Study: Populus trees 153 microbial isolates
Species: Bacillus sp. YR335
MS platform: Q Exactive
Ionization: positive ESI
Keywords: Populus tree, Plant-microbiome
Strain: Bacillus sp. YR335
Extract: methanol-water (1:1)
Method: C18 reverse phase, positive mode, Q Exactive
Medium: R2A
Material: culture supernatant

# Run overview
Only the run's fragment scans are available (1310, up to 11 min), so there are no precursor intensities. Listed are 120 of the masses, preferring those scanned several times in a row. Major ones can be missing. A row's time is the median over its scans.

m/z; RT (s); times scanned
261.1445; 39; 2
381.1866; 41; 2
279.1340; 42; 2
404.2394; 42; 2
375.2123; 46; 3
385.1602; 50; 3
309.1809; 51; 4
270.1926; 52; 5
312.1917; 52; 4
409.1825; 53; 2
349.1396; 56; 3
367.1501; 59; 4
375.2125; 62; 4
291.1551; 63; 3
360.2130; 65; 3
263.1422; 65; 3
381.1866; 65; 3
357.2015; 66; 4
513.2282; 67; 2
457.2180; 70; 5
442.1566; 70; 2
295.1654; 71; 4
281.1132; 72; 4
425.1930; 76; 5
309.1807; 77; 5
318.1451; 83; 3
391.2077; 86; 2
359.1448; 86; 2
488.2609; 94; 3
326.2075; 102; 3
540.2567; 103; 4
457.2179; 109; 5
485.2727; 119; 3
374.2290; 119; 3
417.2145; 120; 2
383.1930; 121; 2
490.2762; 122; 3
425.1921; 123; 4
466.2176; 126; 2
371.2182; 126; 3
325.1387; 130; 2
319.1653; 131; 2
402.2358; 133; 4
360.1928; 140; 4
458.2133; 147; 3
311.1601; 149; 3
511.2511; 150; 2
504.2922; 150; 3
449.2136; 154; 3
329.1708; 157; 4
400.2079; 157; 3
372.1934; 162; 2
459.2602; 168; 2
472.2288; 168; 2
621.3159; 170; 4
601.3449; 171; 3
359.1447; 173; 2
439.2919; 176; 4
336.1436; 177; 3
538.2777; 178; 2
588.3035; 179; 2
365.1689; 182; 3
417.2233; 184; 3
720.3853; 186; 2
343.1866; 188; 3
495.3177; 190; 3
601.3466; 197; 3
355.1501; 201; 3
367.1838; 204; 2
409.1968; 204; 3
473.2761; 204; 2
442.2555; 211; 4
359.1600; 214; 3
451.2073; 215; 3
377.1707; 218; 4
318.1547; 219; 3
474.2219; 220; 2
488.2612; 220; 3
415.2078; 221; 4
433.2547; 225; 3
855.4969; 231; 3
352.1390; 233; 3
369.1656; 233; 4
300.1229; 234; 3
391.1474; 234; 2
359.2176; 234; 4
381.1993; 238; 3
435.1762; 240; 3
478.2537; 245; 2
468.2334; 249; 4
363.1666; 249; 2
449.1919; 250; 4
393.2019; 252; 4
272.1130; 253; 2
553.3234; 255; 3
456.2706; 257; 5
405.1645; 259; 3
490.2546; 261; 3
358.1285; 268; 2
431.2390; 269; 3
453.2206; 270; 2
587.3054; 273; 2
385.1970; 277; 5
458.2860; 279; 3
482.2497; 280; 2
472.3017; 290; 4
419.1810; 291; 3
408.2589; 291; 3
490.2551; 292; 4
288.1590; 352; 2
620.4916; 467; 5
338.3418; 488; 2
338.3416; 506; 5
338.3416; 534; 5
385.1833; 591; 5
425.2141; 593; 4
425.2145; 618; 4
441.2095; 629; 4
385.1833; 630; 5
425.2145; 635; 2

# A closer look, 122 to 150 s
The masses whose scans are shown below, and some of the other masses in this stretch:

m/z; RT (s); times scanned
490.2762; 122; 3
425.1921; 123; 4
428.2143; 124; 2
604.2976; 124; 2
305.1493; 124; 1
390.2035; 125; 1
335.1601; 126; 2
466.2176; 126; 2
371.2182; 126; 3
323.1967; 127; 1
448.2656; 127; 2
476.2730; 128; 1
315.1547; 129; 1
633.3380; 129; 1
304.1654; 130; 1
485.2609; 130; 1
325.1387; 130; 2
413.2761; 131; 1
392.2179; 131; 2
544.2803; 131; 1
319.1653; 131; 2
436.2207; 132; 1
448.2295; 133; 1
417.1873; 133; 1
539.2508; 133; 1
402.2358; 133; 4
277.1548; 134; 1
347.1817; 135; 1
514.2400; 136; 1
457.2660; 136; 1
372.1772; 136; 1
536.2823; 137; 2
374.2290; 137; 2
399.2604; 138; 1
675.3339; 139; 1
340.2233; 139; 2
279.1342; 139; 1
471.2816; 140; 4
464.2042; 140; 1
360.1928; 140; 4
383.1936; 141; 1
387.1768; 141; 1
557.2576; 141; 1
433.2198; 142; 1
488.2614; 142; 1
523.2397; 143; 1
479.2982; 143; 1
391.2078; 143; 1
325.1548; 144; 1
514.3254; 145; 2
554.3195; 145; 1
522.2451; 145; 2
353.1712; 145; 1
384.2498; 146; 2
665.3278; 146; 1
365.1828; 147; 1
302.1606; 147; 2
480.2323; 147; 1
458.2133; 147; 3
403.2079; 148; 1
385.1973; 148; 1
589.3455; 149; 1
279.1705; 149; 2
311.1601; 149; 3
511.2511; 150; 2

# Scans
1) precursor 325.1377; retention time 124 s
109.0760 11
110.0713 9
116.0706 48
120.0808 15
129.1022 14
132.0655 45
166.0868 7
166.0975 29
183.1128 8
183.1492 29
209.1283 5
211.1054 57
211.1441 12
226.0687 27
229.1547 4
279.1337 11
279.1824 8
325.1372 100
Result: Fragments with one fitting formula: 166.0975 C8H12N3O+, 166.0868 C9H12NO2+, 132.0655 C5H10NO3+, 116.0706 C5H10NO2+, 110.0713 C5H8N3+, 109.0760 C6H9N2+. Formula candidates: C13H22N2NaO6+ 0.08.

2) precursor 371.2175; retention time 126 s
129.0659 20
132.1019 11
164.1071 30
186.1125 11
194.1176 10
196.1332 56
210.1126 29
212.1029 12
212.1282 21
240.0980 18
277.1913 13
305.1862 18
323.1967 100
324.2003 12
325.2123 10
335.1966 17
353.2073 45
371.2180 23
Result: The ion is C18H31N2O6+. Likely class: Carboxylic acids and derivatives.
Annotated peaks:
371.2180 precursor
353.2073 C18H29N2O5+ (loss of H2O)
335.1966 C18H27N2O4+ (loss of 2 H2O)
325.2123 C17H29N2O4+ (loss of CH2O2)
323.1967 C17H27N2O4+ (loss of CH4O2)
305.1862 C17H25N2O3+
277.1913 C16H25N2O2+ (loss of C2H6O4)
212.1282 C11H18NO3+ (loss of C7H13NO3)
210.1126 C11H16NO3+ (loss of C7H15NO3)
196.1332 C11H18NO2+ (loss of C7H13NO4)
194.1176 C11H16NO2+ (loss of C7H15NO4)
186.1125 C9H16NO3+ (loss of C9H15NO3)
164.1071 C10H14NO+
132.1019 C6H14NO2+
129.0659 C5H9N2O2+

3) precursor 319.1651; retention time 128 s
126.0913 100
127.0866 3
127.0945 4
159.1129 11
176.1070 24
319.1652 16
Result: Ion formula probably C17H23N2O4+. Likely class: Carboxylic acids and derivatives. This scan alone may not settle the call.
Annotated peaks:
319.1652 precursor
176.1070 C11H14NO+ (loss of C6H9NO3)
159.1129 C7H15N2O2+ (loss of C10H8O2)
126.0913 C7H12NO+ (loss of C10H11NO3)

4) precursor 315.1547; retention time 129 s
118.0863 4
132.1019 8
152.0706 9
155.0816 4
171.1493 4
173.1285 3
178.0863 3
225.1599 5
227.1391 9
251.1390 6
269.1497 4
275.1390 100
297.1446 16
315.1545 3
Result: Ion formula probably C14H23N2O6+. This scan alone may not settle the call.

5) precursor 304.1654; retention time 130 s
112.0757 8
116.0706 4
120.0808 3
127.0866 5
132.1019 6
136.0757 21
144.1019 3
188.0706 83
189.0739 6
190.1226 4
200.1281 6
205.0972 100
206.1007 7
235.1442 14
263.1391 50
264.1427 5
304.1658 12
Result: Formula C16H21N3O3 ([M+H]+), rings plus double bonds: 8. No structure assigned.
Annotated peaks:
304.1658 precursor
263.1391 C14H19N2O3+ (loss of C2H3N)
235.1442 C13H19N2O2+ (loss of C3H3NO)
205.0972 C11H13N2O2+ (loss of C5H9NO)
200.1281 C10H18NO3+ (loss of C6H4N2)
188.0706 C11H10NO2+ (loss of C5H12N2O)
136.0757 C8H10NO+ (loss of C8H12N2O2)
132.1019 C6H14NO2+ (loss of C10H8N2O)
127.0866 C6H11N2O+ (loss of C10H11NO2)
112.0757 C6H10NO+ (loss of C10H12N2O2)

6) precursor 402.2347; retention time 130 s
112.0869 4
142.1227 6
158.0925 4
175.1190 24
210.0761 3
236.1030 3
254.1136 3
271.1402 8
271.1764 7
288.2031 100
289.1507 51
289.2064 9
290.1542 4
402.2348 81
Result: Ion formula probably C17H32N5O6+.
Annotated peaks:
402.2348 precursor
289.1507 C11H21N4O5+ (loss of C6H11NO)
288.2031 C12H26N5O3+ (loss of C5H6O3)
271.1764 C12H23N4O3+ (loss of C5H9NO3)
271.1402 C11H19N4O4+ (loss of C6H13NO2)
175.1190 C6H15N4O2+
142.1227 C8H16NO+

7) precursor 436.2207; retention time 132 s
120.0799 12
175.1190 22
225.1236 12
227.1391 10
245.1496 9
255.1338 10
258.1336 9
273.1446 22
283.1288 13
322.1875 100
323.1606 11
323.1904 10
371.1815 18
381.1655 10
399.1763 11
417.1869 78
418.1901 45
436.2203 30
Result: C20H30N5O6+; most likely C20H29N5O6 as [M+H]+. No structure assigned. This scan alone may not settle the call.
Annotated peaks:
436.2203 precursor
371.1815 C15H25N5O6+•
323.1606 C16H23N2O5+ (loss of C4H7N3O)
322.1875 C15H24N5O3+ (loss of C5H6O3)
283.1288 C13H19N2O5+ (loss of C7H11N3O)
273.1446 C12H21N2O5+ (loss of C8H9N3O)
258.1336 C12H20NO5+ (loss of C8H10N4O)
255.1338 C12H19N2O4+ (loss of C8H11N3O2)
245.1496 C11H21N2O4+ (loss of C9H9N3O2)
227.1391 C11H19N2O3+
225.1236 C11H17N2O3+
175.1190 C6H15N4O2+

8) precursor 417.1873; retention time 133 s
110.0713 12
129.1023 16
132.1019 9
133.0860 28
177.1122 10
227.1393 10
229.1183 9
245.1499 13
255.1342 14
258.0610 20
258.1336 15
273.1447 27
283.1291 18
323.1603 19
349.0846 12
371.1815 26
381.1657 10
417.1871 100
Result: Ion formula probably C18H29N2O9+. This ion alone may not settle the call.
Annotated peaks:
417.1871 precursor
381.1657 C18H25N2O7+ (loss of 2 H2O)
371.1815 C17H27N2O7+ (loss of CH2O2)
323.1603 C16H23N2O5+ (loss of C2H6O4)
283.1291 C13H19N2O5+ (loss of C5H10O4)
273.1447 C12H21N2O5+ (loss of C6H8O4)
258.1336 C12H20NO5+ (loss of C6H9NO4)
258.0610 C10H12NO7+ (loss of C8H17NO2)
255.1342 C12H19N2O4+ (loss of C6H10O5)
245.1499 C11H21N2O4+ (loss of C7H8O5)
229.1183 C10H17N2O4+ (loss of C8H12O5)
227.1393 C11H19N2O3+ (loss of C7H10O6)
177.1122 C8H17O4+
133.0860 C6H13O3+
132.1019 C6H14NO2+

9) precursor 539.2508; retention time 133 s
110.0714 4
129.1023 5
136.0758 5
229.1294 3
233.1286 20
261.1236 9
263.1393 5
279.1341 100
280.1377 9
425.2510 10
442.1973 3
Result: C28H35N4O7+; most likely C28H34N4O7 as [M+H]+. No structure assigned.
Structure candidates for C28H34N4O7 [M+H]+, most likely first:
0.13 O=C(O)C(Cc1ccc(O)cc1)NC(=O)C1CCCN1C(=O)C(Cc1ccc(O)cc1)NC(=O)C1CCCN1 (in silico)
0.04 O=C(O)C(Cc1ccccc1)NC(=O)C1CC(O)CN1C(=O)C(Cc1ccc(O)cc1)NC(=O)C1CCCN1 (in silico)
0.83 not listed
Annotated peaks:
279.1341 C14H19N2O4+
263.1393 C14H19N2O3+
261.1236 C14H17N2O3+
233.1286 C13H17N2O2+
136.0758 C8H10NO+

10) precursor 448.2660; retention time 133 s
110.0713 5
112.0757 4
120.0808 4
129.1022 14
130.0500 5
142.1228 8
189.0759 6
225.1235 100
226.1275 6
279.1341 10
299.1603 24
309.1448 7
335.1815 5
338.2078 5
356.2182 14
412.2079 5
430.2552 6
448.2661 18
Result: C20H38N3O8+; most likely C20H37N3O8 as [M+H]+. No structure assigned. This scan alone may not settle the call.
Annotated peaks:
448.2661 precursor
430.2552 C20H36N3O7+ (loss of H2O)
356.2182 C17H30N3O5+ (loss of C3H8O3)
338.2078 C17H28N3O4+
335.1815 C14H27N2O7+ (loss of C6H11NO)
299.1603 C14H23N2O5+ (loss of C6H15NO3)
225.1235 C11H17N2O3+
189.0759 C8H13O5+
142.1228 C8H16NO+
130.0500 C5H8NO3+
112.0757 C6H10NO+
110.0713 C5H8N3+

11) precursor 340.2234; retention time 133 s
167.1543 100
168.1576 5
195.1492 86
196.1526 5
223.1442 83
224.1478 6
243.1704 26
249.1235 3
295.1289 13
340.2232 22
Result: Ion formula probably C17H30N3O4+.
Annotated peaks:
340.2232 precursor
243.1704 C12H23N2O3+ (loss of C5H7NO)
223.1442 C12H19N2O2+ (loss of C5H11NO2)
195.1492 C11H19N2O+ (loss of C6H11NO3)
167.1543 C10H19N2+ (loss of C7H11NO4)

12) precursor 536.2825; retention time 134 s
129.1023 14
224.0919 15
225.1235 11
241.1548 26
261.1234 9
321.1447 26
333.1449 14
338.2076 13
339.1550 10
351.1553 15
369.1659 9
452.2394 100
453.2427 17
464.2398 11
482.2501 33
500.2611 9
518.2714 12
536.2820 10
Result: Neutral losses: H2O to 518.2714, 3 H2O to 482.2501.

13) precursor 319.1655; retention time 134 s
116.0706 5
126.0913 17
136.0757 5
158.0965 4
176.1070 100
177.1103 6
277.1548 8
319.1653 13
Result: C17H23N2O4+; most likely C17H22N2O4 as [M+H]+. No structure assigned. Likely class: Carboxylic acids and derivatives.
Annotated peaks:
319.1653 precursor
277.1548 C15H21N2O3+ (loss of C2H2O)
176.1070 C11H14NO+ (loss of C6H9NO3)
158.0965 C11H12N+ (loss of C6H11NO4)
136.0757 C8H10NO+ (loss of C9H13NO3)
126.0913 C7H12NO+ (loss of C10H11NO3)
116.0706 C5H10NO2+

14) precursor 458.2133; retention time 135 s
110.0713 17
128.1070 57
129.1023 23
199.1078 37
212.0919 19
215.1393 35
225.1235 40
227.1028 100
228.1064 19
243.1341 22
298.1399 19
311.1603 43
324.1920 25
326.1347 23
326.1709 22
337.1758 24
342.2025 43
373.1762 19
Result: Neutral losses: C5H8O4 to 326.1709. Formula candidates: C20H32N3O9+ 0.67. The first would be C20H31N3O9 as [M+H]+. If C20H32N3O9+: assigned product ions: 342.2025 C16H28N3O5+, 337.1758 C17H25N2O5+, 326.1709 C15H24N3O5+, 326.1347 C14H20N3O6+, 324.1920 C16H26N3O4+, 311.1603 C15H23N2O5+, 298.1399 C13H20N3O5+, 243.1341 C11H19N2O4+, 227.1028 C10H15N2O4+, 225.1235 C11H17N2O3+, 215.1393 C10H19N2O3+, 212.0919 C10H14NO4+, 199.1078 C9H15N2O3+, 128.1070 C7H14NO+, 110.0713 C5H8N3+.

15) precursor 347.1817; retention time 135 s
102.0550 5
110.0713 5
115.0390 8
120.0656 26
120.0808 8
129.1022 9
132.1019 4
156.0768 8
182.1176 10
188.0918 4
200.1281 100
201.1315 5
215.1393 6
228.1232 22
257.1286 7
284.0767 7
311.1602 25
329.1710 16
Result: C15H27N2O7+; most likely C15H26N2O7 as [M+H]+. No structure assigned. Likely class: Carboxylic acids and derivatives.
Annotated peaks:
329.1710 C15H25N2O6+ (loss of H2O)
311.1602 C15H23N2O5+ (loss of 2 H2O)
257.1286 C15H17N2O2+
228.1232 C11H18NO4+ (loss of C4H9NO3)
215.1393 C10H19N2O3+ (loss of C5H8O4)
200.1281 C10H18NO3+ (loss of C5H9NO4)
182.1176 C10H16NO2+ (loss of C5H11NO5)
115.0390 C5H7O3+
102.0550 C4H8NO2+

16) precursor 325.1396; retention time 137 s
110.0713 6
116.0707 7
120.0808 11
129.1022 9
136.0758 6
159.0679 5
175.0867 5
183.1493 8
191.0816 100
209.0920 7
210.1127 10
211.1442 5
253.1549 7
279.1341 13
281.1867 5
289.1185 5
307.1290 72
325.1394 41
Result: [M+H]+ of C15H20N2O6; best candidate, uncertain: Quinoxalinedione + 2Methyl +, Cc1cc2[nH]c(=O)c(=O)n(CC(O)C(O)C(O)CO)c2cc1C.
Structure candidates for C15H20N2O6 [M+H]+, most likely first:
0.53 Quinoxalinedione + 2Methyl +, Cc1cc2[nH]c(=O)c(=O)n(CC(O)C(O)C(O)CO)c2cc1C
0.04 CC1NC(=O)c2ccccc2N(CC(O)C(O)C(O)CO)C1=O
0.04 Cc1cc2[nH]c(=O)c(=O)[nH]c2c(CC(O)C(O)C(O)CO)c1C
0.39 not listed
Annotated peaks:
325.1394 precursor
307.1290 C15H19N2O5+ (loss of H2O)
289.1185 C15H17N2O4+ (loss of 2 H2O)
279.1341 C14H19N2O4+ (loss of CH2O2)
253.1549 C13H21N2O3+ (loss of C2O3)
211.1442 C11H19N2O2+ (loss of C4H2O4)
210.1127 C11H16NO3+ (loss of C4H5NO3)
209.0920 C10H13N2O3+ (loss of C5H8O3)
191.0816 C10H11N2O2+ (loss of C5H10O4)
175.0867 C10H11N2O+ (loss of C5H10O5)
136.0758 C8H10NO+ (loss of C7H11NO5)
116.0707 C5H10NO2+

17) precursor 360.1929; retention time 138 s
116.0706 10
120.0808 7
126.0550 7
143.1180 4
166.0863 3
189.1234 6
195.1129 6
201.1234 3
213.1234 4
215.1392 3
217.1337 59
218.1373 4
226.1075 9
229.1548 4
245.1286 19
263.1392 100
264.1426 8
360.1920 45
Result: [M+H]+ of C19H25N3O4; a weak lead is Pro-Pro-Phe, O=C(O)C(Cc1ccccc1)NC(=O)C1CCCN1C(=O)C1CCCN1 or something close to it. Likely class: Polypeptides.
Annotated peaks:
360.1920 precursor
263.1392 C14H19N2O3+ (loss of C5H7NO)
245.1286 C14H17N2O2+ (loss of C5H9NO2)
229.1548 C11H21N2O3+ (loss of C8H5NO)
226.1075 C11H16NO4+ (loss of C8H10N2)
217.1337 C13H17N2O+ (loss of C6H9NO3)
213.1234 C10H17N2O3+ (loss of C9H9NO)
195.1129 C10H15N2O2+ (loss of C9H11NO2)
189.1234 C8H17N2O3+ (loss of C11H9NO)
143.1180 C7H15N2O+
126.0550 C6H8NO2+
116.0706 C5H10NO2+

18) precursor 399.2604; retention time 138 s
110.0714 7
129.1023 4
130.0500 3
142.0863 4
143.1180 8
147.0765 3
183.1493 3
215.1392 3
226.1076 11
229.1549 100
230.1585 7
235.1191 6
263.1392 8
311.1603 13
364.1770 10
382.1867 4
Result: [M+H]+ of C19H34N4O5; a weak lead is CCC(C)C(NC(=O)C1CCCN1C(=O)C(NC(=O)C(C)N)C(C)C)C(=O)O or something close to it.
Structure candidates for C19H34N4O5 [M+H]+, most likely first:
0.30 CCC(C)C(NC(=O)C1CCCN1C(=O)C(NC(=O)C(C)N)C(C)C)C(=O)O
0.03 CCC(C)C(NC(=O)C1CCCN1C(=O)C(C)NC(=O)C(N)C(C)C)C(=O)O (in silico)
0.67 not listed
Annotated peaks:
311.1603 C15H23N2O5+ (loss of C4H12N2)
229.1549 C11H21N2O3+ (loss of C8H14N2O2)
226.1076 C11H16NO4+ (loss of C8H19N3O)
143.1180 C7H15N2O+
110.0714 C5H8N3+

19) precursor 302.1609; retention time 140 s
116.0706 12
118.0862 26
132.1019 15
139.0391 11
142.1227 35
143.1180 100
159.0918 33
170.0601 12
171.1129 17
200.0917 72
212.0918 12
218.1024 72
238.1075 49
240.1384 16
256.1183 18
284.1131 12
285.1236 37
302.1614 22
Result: Ion formula probably C14H24NO6+. This scan alone may not settle the call.
Annotated peaks:
302.1614 precursor
256.1183 C12H18NO5+ (loss of C2H6O)
238.1075 C12H16NO4+
218.1024 C9H16NO5+ (loss of C5H8O)
212.0918 C10H14NO4+ (loss of C4H10O2)
200.0917 C9H14NO4+ (loss of C5H10O2)
170.0601 C11H8NO+
142.1227 C8H16NO+ (loss of C6H8O5)
139.0391 C7H7O3+ (loss of C7H17NO3)
132.1019 C6H14NO2+ (loss of C8H10O4)
118.0862 C5H12NO2+ (loss of C9H12O4)
116.0706 C5H10NO2+ (loss of C9H14O4)

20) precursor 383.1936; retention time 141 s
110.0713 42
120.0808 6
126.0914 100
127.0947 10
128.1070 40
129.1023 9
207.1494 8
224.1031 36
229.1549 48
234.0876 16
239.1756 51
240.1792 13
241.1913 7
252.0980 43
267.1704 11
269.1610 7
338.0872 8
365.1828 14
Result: C17H27N4O6+; most likely C17H26N4O6 as [M+H]+. No structure assigned. This scan alone may not settle the call.
Annotated peaks:
365.1828 C17H25N4O5+ (loss of H2O)
269.1610 C12H21N4O3+ (loss of C5H6O3)
267.1704 C14H23N2O3+ (loss of C3H4N2O3)
252.0980 C11H14N3O4+ (loss of C6H13NO2)
241.1913 C13H25N2O2+ (loss of C4H2N2O4)
239.1756 C13H23N2O2+ (loss of C4H4N2O4)
234.0876 C11H12N3O3+ (loss of C6H15NO3)
229.1549 C11H21N2O3+ (loss of C6H6N2O3)
224.1031 C10H14N3O3+ (loss of C7H13NO3)
207.1494 C12H19N2O+ (loss of C5H8N2O5)
128.1070 C7H14NO+
126.0914 C7H12NO+
110.0713 C5H8N3+

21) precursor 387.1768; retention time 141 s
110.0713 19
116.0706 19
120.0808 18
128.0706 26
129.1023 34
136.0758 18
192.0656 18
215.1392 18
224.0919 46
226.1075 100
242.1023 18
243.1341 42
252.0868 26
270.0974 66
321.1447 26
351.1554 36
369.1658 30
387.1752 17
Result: Ion formula probably C17H27N2O8+.
Annotated peaks:
387.1752 precursor
369.1658 C17H25N2O7+ (loss of H2O)
351.1554 C17H23N2O6+ (loss of 2 H2O)
321.1447 C16H21N2O5+
270.0974 C12H16NO6+ (loss of C5H11NO2)
252.0868 C12H14NO5+ (loss of C5H13NO3)
243.1341 C11H19N2O4+ (loss of C6H8O4)
242.1023 C11H16NO5+ (loss of C6H11NO3)
226.1075 C11H16NO4+ (loss of C6H11NO4)
224.0919 C11H14NO4+ (loss of C6H13NO4)
215.1392 C10H19N2O3+ (loss of C7H8O5)
192.0656 C10H10NO3+ (loss of C7H17NO5)
136.0758 C8H10NO+
128.0706 C6H10NO2+
116.0706 C5H10NO2+

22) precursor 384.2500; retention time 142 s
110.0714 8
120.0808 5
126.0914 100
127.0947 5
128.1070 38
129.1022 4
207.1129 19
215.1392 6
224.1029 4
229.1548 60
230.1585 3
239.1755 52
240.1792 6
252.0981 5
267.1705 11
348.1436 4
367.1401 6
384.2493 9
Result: C19H34N3O5+; most likely C19H33N3O5 as [M+H]+. No structure assigned. This scan alone may not settle the call.
Annotated peaks:
384.2493 precursor
267.1705 C14H23N2O3+ (loss of C5H11NO2)
239.1755 C13H23N2O2+ (loss of C6H11NO3)
229.1548 C11H21N2O3+ (loss of C8H13NO2)
215.1392 C10H19N2O3+ (loss of C9H15NO2)
207.1129 C11H15N2O2+ (loss of C8H19NO3)
128.1070 C7H14NO+
126.0914 C7H12NO+
110.0714 C5H8N3+

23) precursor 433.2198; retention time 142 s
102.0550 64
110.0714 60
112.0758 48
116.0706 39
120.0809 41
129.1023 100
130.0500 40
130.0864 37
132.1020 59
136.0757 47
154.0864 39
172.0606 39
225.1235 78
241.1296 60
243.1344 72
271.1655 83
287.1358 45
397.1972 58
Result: Ion formula probably C20H29N6O5+. This ion alone may not settle the call.
Annotated peaks:
397.1972 C20H25N6O3+ (loss of 2 H2O)
287.1358 C11H19N4O5+ (loss of C9H10N2)
271.1655 C13H23N2O4+ (loss of C7H6N4O)
243.1344 C11H19N2O4+ (loss of C9H10N4O)
241.1296 C10H17N4O3+ (loss of C10H12N2O2)
225.1235 C11H17N2O3+
172.0606 C7H10NO4+
154.0864 C8H12NO2+
136.0757 C8H10NO+
132.1020 C6H14NO2+
130.0864 C6H12NO2+
130.0500 C5H8NO3+
116.0706 C5H10NO2+
112.0758 C6H10NO+
110.0714 C5H8N3+
102.0550 C4H8NO2+

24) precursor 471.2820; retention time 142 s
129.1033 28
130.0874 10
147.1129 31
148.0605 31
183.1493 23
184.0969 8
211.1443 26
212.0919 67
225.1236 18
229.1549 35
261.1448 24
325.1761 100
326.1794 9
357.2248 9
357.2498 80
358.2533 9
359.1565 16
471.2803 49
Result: C22H39N4O7+; most likely C22H38N4O7 as [M+H]+. No structure assigned.
Annotated peaks:
471.2803 precursor
359.1565 C14H23N4O7+ (loss of C8H16)
357.2498 C17H33N4O4+ (loss of C5H6O3)
325.1761 C16H25N2O5+ (loss of C6H14N2O2)
261.1448 C11H21N2O5+
229.1549 C11H21N2O3+
225.1236 C11H17N2O3+
212.0919 C10H14NO4+
211.1443 C11H19N2O2+
184.0969 C9H14NO3+
183.1493 C10H19N2O+
148.0605 C5H10NO4+
147.1129 C6H15N2O2+

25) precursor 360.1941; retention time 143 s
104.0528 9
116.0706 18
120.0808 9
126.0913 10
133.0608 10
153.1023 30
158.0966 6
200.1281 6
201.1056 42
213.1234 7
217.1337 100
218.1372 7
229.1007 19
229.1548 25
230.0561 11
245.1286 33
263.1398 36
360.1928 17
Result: C16H30N3O4S+; most likely C16H29N3O4S as [M+H]+. No structure assigned. Likely class: Carboxylic acids and derivatives. This scan alone may not settle the call.
Annotated peaks:
360.1928 precursor
263.1398 C14H19N2O3+
245.1286 C14H17N2O2+
229.1548 C11H21N2O3+ (loss of C5H9NOS)
229.1007 C10H17N2O2S+ (loss of C6H13NO2)
217.1337 C13H17N2O+
213.1234 C10H17N2O3+ (loss of C6H13NOS)
201.1056 C9H17N2OS+ (loss of C7H13NO3)
200.1281 C10H18NO3+ (loss of C6H12N2OS)
158.0966 C11H12N+
153.1023 C8H13N2O+
133.0608 C4H9N2O3+
126.0913 C7H12NO+
116.0706 C5H10NO2+
104.0528 C4H10NS+

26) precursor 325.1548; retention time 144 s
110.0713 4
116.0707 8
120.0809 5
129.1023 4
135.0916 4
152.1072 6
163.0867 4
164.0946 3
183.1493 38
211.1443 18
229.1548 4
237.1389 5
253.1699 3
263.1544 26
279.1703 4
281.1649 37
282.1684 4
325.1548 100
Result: C19H21N2O3+; most likely C19H20N2O3 as [M+H]+. No structure assigned.
Annotated peaks:
325.1548 precursor
281.1649 C18H21N2O+ (loss of CO2)
263.1544 C18H19N2+ (loss of CH2O3)
253.1699 C17H21N2+ (loss of C2O3)
237.1389 C16H17N2+ (loss of C3H4O3)
163.0867 C9H11N2O+ (loss of C10H10O2)
152.1072 C9H14NO+ (loss of C10H7NO2)
135.0916 C8H11N2+ (loss of C11H10O3)
116.0707 C5H10NO2+

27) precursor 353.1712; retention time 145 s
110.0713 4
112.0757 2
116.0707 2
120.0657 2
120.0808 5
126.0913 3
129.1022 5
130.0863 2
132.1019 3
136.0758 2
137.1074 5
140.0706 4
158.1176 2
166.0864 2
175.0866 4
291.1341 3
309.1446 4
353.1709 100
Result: Ion formula probably C17H25N2O6+.
Annotated peaks:
353.1709 precursor
309.1446 C15H21N2O5+ (loss of C2H4O)
291.1341 C15H19N2O4+ (loss of C2H6O2)
175.0866 C10H11N2O+ (loss of C7H14O5)
166.0864 C9H12NO2+ (loss of C8H13NO4)
158.1176 C8H16NO2+ (loss of C9H9NO4)
140.0706 C7H10NO2+
137.1074 C8H13N2+
136.0758 C8H10NO+
132.1019 C6H14NO2+
130.0863 C6H12NO2+
126.0913 C7H12NO+
116.0707 C5H10NO2+
112.0757 C6H10NO+

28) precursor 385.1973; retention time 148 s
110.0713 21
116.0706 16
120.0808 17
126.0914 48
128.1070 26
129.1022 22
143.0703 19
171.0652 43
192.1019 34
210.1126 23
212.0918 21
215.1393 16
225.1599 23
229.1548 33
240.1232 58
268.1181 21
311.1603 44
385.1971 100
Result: Ion formula probably C18H29N2O7+.
Annotated peaks:
385.1971 precursor
311.1603 C15H23N2O5+ (loss of C3H6O2)
268.1181 C13H18NO5+ (loss of C5H11NO2)
240.1232 C12H18NO4+ (loss of C6H11NO3)
229.1548 C11H21N2O3+ (loss of C7H8O4)
225.1599 C12H21N2O2+ (loss of C6H8O5)
215.1393 C10H19N2O3+ (loss of C8H10O4)
212.0918 C10H14NO4+ (loss of C8H15NO3)
210.1126 C11H16NO3+ (loss of C7H13NO4)
192.1019 C11H14NO2+ (loss of C7H15NO5)
171.0652 C8H11O4+
143.0703 C7H11O3+
128.1070 C7H14NO+
126.0914 C7H12NO+
116.0706 C5H10NO2+

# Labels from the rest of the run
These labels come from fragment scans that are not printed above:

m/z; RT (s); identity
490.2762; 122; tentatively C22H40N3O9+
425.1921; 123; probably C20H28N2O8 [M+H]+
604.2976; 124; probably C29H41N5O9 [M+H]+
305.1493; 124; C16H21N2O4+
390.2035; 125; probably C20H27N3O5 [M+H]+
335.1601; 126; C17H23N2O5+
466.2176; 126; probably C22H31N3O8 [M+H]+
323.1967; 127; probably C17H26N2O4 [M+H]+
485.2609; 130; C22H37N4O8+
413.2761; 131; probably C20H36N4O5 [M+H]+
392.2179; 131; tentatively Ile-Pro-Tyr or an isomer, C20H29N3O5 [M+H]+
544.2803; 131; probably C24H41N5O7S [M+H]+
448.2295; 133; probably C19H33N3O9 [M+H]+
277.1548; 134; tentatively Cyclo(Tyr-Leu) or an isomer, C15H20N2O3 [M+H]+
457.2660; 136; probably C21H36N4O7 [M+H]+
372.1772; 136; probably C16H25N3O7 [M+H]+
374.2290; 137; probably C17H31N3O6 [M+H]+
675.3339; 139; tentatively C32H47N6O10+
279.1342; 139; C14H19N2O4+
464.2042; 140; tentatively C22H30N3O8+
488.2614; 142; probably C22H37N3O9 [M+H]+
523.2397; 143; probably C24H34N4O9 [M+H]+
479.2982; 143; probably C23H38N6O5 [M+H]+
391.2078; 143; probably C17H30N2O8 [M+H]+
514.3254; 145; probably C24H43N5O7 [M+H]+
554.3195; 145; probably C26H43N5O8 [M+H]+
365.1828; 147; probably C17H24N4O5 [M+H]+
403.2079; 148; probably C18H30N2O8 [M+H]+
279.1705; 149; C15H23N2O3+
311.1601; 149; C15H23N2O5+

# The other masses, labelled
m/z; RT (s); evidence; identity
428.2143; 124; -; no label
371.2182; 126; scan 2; C18H31N2O6+
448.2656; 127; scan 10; probably C20H37N3O8 [M+H]+
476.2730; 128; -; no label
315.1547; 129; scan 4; tentatively C14H23N2O6+
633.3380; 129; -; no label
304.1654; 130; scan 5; probably C16H21N3O3 [M+H]+
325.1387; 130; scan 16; tentatively Quinoxalinedione + 2Methyl +, C15H20N2O6 [M+H]+
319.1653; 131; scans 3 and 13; probably C17H22N2O4 [M+H]+
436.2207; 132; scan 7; probably C20H29N5O6 [M+H]+
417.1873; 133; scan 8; tentatively C18H29N2O9+
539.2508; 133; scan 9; probably C28H34N4O7 [M+H]+
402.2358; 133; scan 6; tentatively C17H32N5O6+
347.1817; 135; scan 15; probably C15H26N2O7 [M+H]+
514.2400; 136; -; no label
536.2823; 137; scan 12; no label
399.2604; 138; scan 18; tentatively CCC(C)C(NC(=O)C1CCCN1C(=O)C(NC(=O)C(C)N)C(C)C)C(=O)O or an isomer, C19H34N4O5 [M+H]+
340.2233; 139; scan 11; tentatively C17H30N3O4+
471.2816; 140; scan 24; probably C22H38N4O7 [M+H]+
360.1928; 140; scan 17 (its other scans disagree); tentatively Pro-Pro-Phe or an isomer, C19H25N3O4 [M+H]+
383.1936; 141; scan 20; probably C17H26N4O6 [M+H]+
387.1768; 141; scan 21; tentatively C17H27N2O8+
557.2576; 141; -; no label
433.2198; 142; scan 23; tentatively C20H29N6O5+
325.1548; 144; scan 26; probably C19H20N2O3 [M+H]+
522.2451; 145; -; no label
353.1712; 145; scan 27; tentatively C17H25N2O6+
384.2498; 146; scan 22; probably C19H33N3O5 [M+H]+
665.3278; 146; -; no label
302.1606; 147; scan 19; tentatively C14H24NO6+
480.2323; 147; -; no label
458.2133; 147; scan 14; no label
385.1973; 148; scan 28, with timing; probably [M+H-H2O]+ of the molecule that gives 403.2079 (C18H30N2O8)
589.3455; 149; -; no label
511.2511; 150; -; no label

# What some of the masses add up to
- At 148 s, 2 masses probably come from one molecule, C18H30N2O8: 403.2079 [M+H]+ and 385.1973 [M+H-H2O]+.